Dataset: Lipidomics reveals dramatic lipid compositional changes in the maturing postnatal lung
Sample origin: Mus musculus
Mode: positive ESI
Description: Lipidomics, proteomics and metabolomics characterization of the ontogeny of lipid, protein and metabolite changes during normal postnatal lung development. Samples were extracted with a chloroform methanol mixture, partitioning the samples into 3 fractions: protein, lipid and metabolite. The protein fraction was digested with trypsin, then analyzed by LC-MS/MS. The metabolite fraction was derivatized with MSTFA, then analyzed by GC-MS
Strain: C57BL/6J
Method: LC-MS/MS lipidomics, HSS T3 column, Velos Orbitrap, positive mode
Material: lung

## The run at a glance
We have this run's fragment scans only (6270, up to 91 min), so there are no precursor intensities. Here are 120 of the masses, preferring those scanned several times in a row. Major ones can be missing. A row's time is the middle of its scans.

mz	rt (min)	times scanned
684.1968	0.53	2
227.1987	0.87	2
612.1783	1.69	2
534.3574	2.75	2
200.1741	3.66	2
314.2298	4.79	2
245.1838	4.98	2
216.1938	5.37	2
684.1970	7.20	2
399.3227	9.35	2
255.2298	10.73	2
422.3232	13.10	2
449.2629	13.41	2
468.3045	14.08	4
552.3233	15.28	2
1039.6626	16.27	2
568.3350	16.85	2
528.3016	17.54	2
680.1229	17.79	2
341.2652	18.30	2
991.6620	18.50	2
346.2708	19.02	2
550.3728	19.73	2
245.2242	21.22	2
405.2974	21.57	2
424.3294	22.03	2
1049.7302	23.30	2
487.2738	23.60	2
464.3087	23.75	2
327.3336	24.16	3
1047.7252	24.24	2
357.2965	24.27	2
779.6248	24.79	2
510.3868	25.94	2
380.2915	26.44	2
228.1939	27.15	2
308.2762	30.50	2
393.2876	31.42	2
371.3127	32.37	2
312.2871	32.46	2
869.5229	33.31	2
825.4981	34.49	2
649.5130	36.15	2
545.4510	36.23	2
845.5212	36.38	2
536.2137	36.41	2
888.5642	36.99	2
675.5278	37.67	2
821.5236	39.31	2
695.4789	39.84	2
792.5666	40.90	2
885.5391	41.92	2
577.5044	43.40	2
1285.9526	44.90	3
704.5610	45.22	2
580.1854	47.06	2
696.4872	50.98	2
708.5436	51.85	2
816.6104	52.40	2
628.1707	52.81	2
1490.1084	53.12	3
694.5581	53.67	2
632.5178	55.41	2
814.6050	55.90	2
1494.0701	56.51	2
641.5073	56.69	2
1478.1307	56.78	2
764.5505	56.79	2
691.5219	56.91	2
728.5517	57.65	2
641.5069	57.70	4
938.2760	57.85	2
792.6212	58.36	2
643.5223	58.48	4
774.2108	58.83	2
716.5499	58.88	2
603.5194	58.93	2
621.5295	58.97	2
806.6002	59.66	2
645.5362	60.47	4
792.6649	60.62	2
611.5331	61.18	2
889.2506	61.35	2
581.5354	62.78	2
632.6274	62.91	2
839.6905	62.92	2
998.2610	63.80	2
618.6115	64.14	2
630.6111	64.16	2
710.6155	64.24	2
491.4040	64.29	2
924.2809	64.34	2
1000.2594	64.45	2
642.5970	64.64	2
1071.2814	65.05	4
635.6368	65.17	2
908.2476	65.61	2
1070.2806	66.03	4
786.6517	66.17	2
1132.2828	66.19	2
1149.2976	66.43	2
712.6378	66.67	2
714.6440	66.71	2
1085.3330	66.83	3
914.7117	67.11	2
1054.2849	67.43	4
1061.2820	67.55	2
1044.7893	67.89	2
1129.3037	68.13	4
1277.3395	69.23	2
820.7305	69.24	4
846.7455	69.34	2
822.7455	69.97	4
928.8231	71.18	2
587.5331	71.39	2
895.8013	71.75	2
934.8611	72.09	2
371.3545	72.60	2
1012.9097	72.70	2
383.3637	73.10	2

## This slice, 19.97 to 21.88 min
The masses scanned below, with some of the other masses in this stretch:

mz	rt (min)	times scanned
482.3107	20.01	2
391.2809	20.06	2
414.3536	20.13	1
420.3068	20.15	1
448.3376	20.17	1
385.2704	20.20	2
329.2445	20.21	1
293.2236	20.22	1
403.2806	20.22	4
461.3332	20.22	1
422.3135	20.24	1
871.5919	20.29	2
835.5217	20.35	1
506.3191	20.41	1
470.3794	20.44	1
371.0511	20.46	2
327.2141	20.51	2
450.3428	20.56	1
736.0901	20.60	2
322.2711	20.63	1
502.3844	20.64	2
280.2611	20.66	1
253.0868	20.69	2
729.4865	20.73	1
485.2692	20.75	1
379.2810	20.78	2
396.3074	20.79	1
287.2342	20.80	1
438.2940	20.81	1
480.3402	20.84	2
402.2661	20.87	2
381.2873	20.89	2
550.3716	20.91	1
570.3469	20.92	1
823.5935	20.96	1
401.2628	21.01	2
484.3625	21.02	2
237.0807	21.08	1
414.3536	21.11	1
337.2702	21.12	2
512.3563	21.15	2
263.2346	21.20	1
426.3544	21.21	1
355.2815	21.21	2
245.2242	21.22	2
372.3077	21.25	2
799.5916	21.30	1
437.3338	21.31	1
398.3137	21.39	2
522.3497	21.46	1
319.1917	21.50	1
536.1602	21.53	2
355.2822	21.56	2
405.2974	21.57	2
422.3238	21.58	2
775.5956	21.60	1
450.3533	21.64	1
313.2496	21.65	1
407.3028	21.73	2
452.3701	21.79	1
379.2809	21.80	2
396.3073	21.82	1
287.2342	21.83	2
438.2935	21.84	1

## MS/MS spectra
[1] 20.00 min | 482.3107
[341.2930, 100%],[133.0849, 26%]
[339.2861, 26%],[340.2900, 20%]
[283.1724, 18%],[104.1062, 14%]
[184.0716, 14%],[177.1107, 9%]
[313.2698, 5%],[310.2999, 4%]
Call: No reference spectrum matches. No formula scored well. Losses from the precursor: C2H8NO4P to 341.2930. Small ions: 133.0849 C6H13O3+, 104.1062 C5H14NO+.

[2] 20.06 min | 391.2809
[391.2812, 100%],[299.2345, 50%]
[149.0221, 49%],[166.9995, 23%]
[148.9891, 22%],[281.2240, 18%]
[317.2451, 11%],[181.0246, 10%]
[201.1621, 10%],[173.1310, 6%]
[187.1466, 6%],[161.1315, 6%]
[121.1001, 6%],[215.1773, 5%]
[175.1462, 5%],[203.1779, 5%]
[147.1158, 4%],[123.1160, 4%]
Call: A weak lead: MG 21:5, C24H38O4, [M+H]+. Estimated probability 0.76.
Peak formulas, by exact mass: 121.1001: C9H13+; 123.1160: C9H15+; 147.1158: C11H15+; 149.0221: C8H5O3+; 161.1315: C12H17+; 173.1310: C13H17+; 175.1462: C13H19+; 187.1466: C14H19+; 201.1621: C15H21+ loss of C9H18O4; 203.1779: C15H23+ loss of C9H16O4; 215.1773: C16H23+ loss of C8H16O4; 281.2240: C21H29+; 299.2345: C21H31O+ loss of C3H8O3; 317.2451: C21H33O2+ loss of C3H6O2; 391.2812: precursor

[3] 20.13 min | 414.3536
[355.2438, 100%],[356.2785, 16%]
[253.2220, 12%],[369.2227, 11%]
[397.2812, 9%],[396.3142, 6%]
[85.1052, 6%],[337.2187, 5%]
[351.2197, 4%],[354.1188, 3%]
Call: Tentative composition C24H48NO4+. Much of the strong signal is not assigned to this ion.

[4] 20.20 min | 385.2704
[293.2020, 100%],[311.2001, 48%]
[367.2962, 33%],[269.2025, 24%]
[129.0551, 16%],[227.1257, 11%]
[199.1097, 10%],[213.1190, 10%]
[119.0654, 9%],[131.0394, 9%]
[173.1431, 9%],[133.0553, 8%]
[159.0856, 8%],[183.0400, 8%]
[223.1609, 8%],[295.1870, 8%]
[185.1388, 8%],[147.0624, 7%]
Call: The ion is C25H37O3+. This scan alone may not settle the call. Much of the strong signal is not assigned to this ion.

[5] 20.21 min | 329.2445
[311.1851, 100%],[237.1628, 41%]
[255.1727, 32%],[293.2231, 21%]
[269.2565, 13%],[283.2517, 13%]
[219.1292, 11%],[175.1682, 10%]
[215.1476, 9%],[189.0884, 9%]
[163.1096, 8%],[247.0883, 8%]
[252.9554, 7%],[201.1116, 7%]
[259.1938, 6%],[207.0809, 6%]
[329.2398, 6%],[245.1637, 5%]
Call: Tentative composition C22H33O2+. Much of the strong signal is not assigned to this ion.

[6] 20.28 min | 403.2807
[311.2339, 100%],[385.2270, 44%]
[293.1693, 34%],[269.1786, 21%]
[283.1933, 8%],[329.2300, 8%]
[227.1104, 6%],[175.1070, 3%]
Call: Likely formula C25H38O4 ([M+H]+, ion C25H39O4+). Much of the strong signal is not assigned to this ion.

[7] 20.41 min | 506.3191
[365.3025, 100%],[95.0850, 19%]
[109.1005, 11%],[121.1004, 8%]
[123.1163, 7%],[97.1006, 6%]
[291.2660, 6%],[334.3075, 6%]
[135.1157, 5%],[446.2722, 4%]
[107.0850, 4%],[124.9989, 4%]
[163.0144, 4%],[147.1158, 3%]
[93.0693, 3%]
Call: [M+H]+ of LPE 20:2, C25H48NO7P (rule-based lipid annotation). The chain is known only by its carbons and double bonds.
Peak formulas, by exact mass: 95.0850: C7H11+; 97.1006: C7H13+; 109.1005: C8H13+; 121.1004: C9H13+; 123.1163: C9H15+; 135.1157: C10H15+; 291.2660: C20H35O+; 334.3075: C22H40NO+ loss of C3H9O6P; 365.3025: C23H41O3+ loss of C2H8NO4P

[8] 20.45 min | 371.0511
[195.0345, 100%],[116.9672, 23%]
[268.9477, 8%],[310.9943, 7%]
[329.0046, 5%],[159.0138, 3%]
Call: Likely metal adduct ion. Estimated probability 0.78.

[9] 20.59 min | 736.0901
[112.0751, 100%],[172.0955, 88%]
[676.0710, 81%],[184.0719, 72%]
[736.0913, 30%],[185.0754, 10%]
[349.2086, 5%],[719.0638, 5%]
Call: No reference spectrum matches. No formula scored well. Losses from the precursor: C2H4O2 to 676.0710. Small ions: 172.0955 C8H14NO3+, 112.0751 C6H10NO+.

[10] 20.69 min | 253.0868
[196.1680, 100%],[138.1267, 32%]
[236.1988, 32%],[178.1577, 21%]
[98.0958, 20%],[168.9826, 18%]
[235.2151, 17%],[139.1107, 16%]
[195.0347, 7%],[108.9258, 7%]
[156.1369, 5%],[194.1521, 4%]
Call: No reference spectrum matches. No formula scored well. Small ions: 139.1107 C9H15O+.

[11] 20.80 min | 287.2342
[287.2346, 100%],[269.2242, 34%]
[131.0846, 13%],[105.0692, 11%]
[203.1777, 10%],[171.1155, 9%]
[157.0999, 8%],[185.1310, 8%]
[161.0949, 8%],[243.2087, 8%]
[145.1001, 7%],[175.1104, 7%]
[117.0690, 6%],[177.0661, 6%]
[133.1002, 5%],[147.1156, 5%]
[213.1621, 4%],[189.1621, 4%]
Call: The ion is C20H31O+. Estimated probability 1.00.
Peak formulas, by exact mass: 105.0692: C8H9+ loss of C12H22O; 117.0690: C9H9+ loss of C11H22O; 131.0846: C10H11+ loss of C10H20O; 133.1002: C10H13+ loss of C10H18O; 145.1001: C11H13+ loss of C9H18O; 147.1156: C11H15+ loss of C9H16O; 157.0999: C12H13+ loss of C8H18O; 161.0949: C11H13O+ loss of C9H18; 171.1155: C13H15+ loss of C7H16O; 175.1104: C12H15O+ loss of C8H16; 185.1310: C14H17+ loss of C6H14O; 189.1621: C14H21+ loss of C6H10O; 203.1777: C15H23+ loss of C5H8O; 213.1621: C16H21+ loss of C4H10O; 243.2087: C18H27+ loss of C2H4O; 269.2242: C20H29+ loss of H2O; 287.2346: precursor

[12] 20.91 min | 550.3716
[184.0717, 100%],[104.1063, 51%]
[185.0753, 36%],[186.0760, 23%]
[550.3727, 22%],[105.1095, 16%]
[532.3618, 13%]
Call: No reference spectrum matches. No formula scored well. Losses from the precursor: H2O to 532.3618. Small ions: 104.1063 C5H14NO+.

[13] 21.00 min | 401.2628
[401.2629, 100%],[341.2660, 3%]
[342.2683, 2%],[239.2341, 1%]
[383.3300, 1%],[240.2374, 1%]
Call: The ion is C23H38NaO4+. This ion alone may not settle the call.

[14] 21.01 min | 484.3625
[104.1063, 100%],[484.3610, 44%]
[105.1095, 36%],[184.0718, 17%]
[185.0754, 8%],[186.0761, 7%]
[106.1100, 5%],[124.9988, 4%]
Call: A weak lead: LPC O-16:0, C24H52NO6P, [M+H]+. What was isolated is the M+2 isotope of that ion. Estimated probability 0.68.

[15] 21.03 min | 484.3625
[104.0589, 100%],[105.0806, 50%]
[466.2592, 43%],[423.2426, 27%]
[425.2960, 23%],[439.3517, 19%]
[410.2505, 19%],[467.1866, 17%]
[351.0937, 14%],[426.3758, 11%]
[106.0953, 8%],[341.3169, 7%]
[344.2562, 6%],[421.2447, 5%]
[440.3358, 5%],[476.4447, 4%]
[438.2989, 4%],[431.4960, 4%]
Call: Tentative composition C24H53NO6P+. What was isolated is the M+2 isotope of that ion.

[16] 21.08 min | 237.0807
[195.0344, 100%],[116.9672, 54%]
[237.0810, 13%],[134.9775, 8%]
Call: Likely inorganic or metal-containing ion. Estimated probability 0.93.

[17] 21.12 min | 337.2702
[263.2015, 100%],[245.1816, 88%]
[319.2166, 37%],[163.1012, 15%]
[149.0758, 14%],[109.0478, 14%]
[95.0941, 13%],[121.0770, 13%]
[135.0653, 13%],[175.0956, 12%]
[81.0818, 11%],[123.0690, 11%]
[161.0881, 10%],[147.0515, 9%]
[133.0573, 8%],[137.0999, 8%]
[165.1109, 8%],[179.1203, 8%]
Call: The ion is C21H37O3+. This scan alone may not settle the call. Much of the strong signal is not assigned to this ion.

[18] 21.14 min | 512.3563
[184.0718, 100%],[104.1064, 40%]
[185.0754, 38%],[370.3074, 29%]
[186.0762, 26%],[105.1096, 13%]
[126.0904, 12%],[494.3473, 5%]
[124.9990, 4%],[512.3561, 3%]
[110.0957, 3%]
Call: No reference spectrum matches. No formula scored well. Small ions: 126.0904 C7H12NO+, 104.1064 C5H14NO+.

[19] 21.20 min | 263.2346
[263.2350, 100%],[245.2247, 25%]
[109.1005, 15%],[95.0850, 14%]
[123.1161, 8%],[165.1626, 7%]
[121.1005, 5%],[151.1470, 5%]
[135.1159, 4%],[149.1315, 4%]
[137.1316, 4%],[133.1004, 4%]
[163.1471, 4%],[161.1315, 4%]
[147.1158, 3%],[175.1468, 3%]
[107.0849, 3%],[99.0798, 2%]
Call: The ion is C18H31O+. Estimated probability 1.00.
Peak formulas, by exact mass: 95.0850: C7H11+ loss of C11H20O; 99.0798: C6H11O+ loss of C12H20; 107.0849: C8H11+ loss of C10H20O; 109.1005: C8H13+ loss of C10H18O; 121.1005: C9H13+ loss of C9H18O; 123.1161: C9H15+ loss of C9H16O; 133.1004: C10H13+ loss of C8H18O; 135.1159: C10H15+ loss of C8H16O; 137.1316: C10H17+ loss of C8H14O; 147.1158: C11H15+ loss of C7H16O; 149.1315: C11H17+ loss of C7H14O; 151.1470: C11H19+ loss of C7H12O; 161.1315: C12H17+ loss of C6H14O; 163.1471: C12H19+ loss of C6H12O; 165.1626: C12H21+ loss of C6H10O; 175.1468: C13H19+ loss of C5H12O; 245.2247: C18H29+ loss of H2O; 263.2350: precursor

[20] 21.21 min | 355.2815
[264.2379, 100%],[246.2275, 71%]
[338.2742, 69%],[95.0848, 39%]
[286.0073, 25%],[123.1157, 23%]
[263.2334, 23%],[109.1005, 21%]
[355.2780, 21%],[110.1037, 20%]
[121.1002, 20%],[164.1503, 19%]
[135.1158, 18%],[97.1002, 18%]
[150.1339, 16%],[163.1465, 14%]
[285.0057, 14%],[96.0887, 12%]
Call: Tentative composition C21H39O4+. Much of the strong signal is not assigned to this ion.

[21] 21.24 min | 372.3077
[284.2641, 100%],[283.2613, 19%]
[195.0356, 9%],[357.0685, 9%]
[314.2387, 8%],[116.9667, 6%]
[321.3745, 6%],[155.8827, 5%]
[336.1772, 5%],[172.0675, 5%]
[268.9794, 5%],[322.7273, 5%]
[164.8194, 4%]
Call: The ion is C21H42NO4+. Much of the strong signal is not assigned to this ion.

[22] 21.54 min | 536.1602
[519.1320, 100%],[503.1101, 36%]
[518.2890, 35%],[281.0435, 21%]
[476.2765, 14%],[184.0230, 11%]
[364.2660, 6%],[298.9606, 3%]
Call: Likely siloxane background ion. This scan alone may not settle the call. Estimated probability 0.93.

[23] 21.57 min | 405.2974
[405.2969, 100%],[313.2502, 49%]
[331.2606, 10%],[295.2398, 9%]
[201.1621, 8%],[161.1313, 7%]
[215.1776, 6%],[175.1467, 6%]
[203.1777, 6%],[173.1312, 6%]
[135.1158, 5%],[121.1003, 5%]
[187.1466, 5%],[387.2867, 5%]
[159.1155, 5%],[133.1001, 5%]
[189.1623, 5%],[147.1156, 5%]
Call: Likely formula C25H40O4 ([M+H]+, ion C25H41O4+). Estimated probability 0.88.
Peak formulas, by exact mass: 121.1003: C9H13+; 133.1001: C10H13+; 135.1158: C10H15+; 147.1156: C11H15+; 159.1155: C12H15+; 161.1313: C12H17+; 173.1312: C13H17+; 175.1467: C13H19+; 187.1466: C14H19+; 189.1623: C14H21+; 201.1621: C15H21+; 203.1777: C15H23+; 215.1776: C16H23+ loss of C9H18O4; 295.2398: C22H31+; 313.2502: C22H33O+ loss of C3H8O3; 331.2606: C22H35O2+ loss of C3H6O2; 387.2867: C25H39O3+ loss of H2O; 405.2969: precursor

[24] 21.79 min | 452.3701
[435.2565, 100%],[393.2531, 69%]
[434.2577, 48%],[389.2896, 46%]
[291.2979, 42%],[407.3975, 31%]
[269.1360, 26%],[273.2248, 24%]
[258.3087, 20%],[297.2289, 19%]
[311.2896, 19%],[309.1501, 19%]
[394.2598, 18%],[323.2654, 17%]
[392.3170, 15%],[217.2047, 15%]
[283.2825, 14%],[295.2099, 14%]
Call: Tentative composition C27H50NO4+. This scan alone may not settle the call.

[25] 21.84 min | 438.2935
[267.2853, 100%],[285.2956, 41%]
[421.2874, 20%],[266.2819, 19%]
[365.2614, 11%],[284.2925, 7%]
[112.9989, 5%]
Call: Tentative composition C21H45NO6P+. Much of the strong signal is not assigned to this ion.

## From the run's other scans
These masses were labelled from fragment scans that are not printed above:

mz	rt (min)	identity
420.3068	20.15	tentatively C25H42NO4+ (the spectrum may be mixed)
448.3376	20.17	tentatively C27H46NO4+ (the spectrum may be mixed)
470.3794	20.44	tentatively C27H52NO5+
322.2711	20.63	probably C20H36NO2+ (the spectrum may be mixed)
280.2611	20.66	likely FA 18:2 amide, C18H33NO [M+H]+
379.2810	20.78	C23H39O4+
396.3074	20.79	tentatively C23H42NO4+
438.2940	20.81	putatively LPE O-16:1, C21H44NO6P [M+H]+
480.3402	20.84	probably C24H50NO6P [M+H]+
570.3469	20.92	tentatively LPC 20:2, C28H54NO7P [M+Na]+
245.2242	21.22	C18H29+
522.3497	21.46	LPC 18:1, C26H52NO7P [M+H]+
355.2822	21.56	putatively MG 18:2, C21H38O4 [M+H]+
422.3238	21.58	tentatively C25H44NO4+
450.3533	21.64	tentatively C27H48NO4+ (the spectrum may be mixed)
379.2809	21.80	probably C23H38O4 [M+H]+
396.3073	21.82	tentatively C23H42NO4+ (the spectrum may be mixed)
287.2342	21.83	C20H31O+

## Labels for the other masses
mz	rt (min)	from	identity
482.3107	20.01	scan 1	unknown
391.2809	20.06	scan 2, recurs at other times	tentatively MG 21:5, C24H38O4 [M+H]+ (perhaps background, or a peak's tail)
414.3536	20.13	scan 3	tentatively C24H48NO4+ (the spectrum may be mixed)
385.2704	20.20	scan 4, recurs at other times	probably C25H37O3+ (the spectrum may be mixed) (perhaps background, or a peak's tail)
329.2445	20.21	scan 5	tentatively C22H33O2+ (the spectrum may be mixed)
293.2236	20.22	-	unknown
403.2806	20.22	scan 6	probably C25H38O4 [M+H]+ (the spectrum may be mixed)
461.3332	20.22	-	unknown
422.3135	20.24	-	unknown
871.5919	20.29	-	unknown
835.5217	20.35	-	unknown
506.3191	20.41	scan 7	LPE 20:2, C25H48NO7P [M+H]+
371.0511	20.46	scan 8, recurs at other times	probably a metal adduct ion (perhaps background, or a peak's tail)
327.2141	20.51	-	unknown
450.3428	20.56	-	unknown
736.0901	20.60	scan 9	unknown
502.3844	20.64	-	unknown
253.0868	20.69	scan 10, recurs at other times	unknown (perhaps background, or a peak's tail)
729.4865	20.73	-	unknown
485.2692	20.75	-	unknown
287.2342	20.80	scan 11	C20H31O+
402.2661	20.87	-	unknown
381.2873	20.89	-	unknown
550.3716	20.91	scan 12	unknown
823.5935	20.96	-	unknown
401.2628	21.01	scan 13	probably C23H38NaO4+
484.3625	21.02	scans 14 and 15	perhaps an isotope peak of C24H53NO6P+
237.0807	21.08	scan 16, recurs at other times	probably an inorganic or metal-containing ion (perhaps background, or a peak's tail)
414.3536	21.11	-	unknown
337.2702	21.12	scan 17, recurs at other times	probably C21H37O3+ (the spectrum may be mixed) (perhaps background, or a peak's tail)
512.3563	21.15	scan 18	unknown
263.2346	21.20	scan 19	C18H31O+
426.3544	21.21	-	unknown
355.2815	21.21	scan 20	tentatively C21H39O4+ (the spectrum may be mixed)
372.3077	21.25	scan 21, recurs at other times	probably C21H42NO4+ (the spectrum may be mixed) (perhaps background, or a peak's tail)
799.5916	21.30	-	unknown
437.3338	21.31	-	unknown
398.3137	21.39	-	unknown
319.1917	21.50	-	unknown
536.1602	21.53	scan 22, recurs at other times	probably a siloxane background ion (perhaps background, or a peak's tail)
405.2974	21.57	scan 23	probably C25H40O4 [M+H]+
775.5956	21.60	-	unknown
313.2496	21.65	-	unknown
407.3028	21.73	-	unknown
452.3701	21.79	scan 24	tentatively C27H50NO4+
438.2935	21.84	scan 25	tentatively C21H45NO6P+ (the spectrum may be mixed)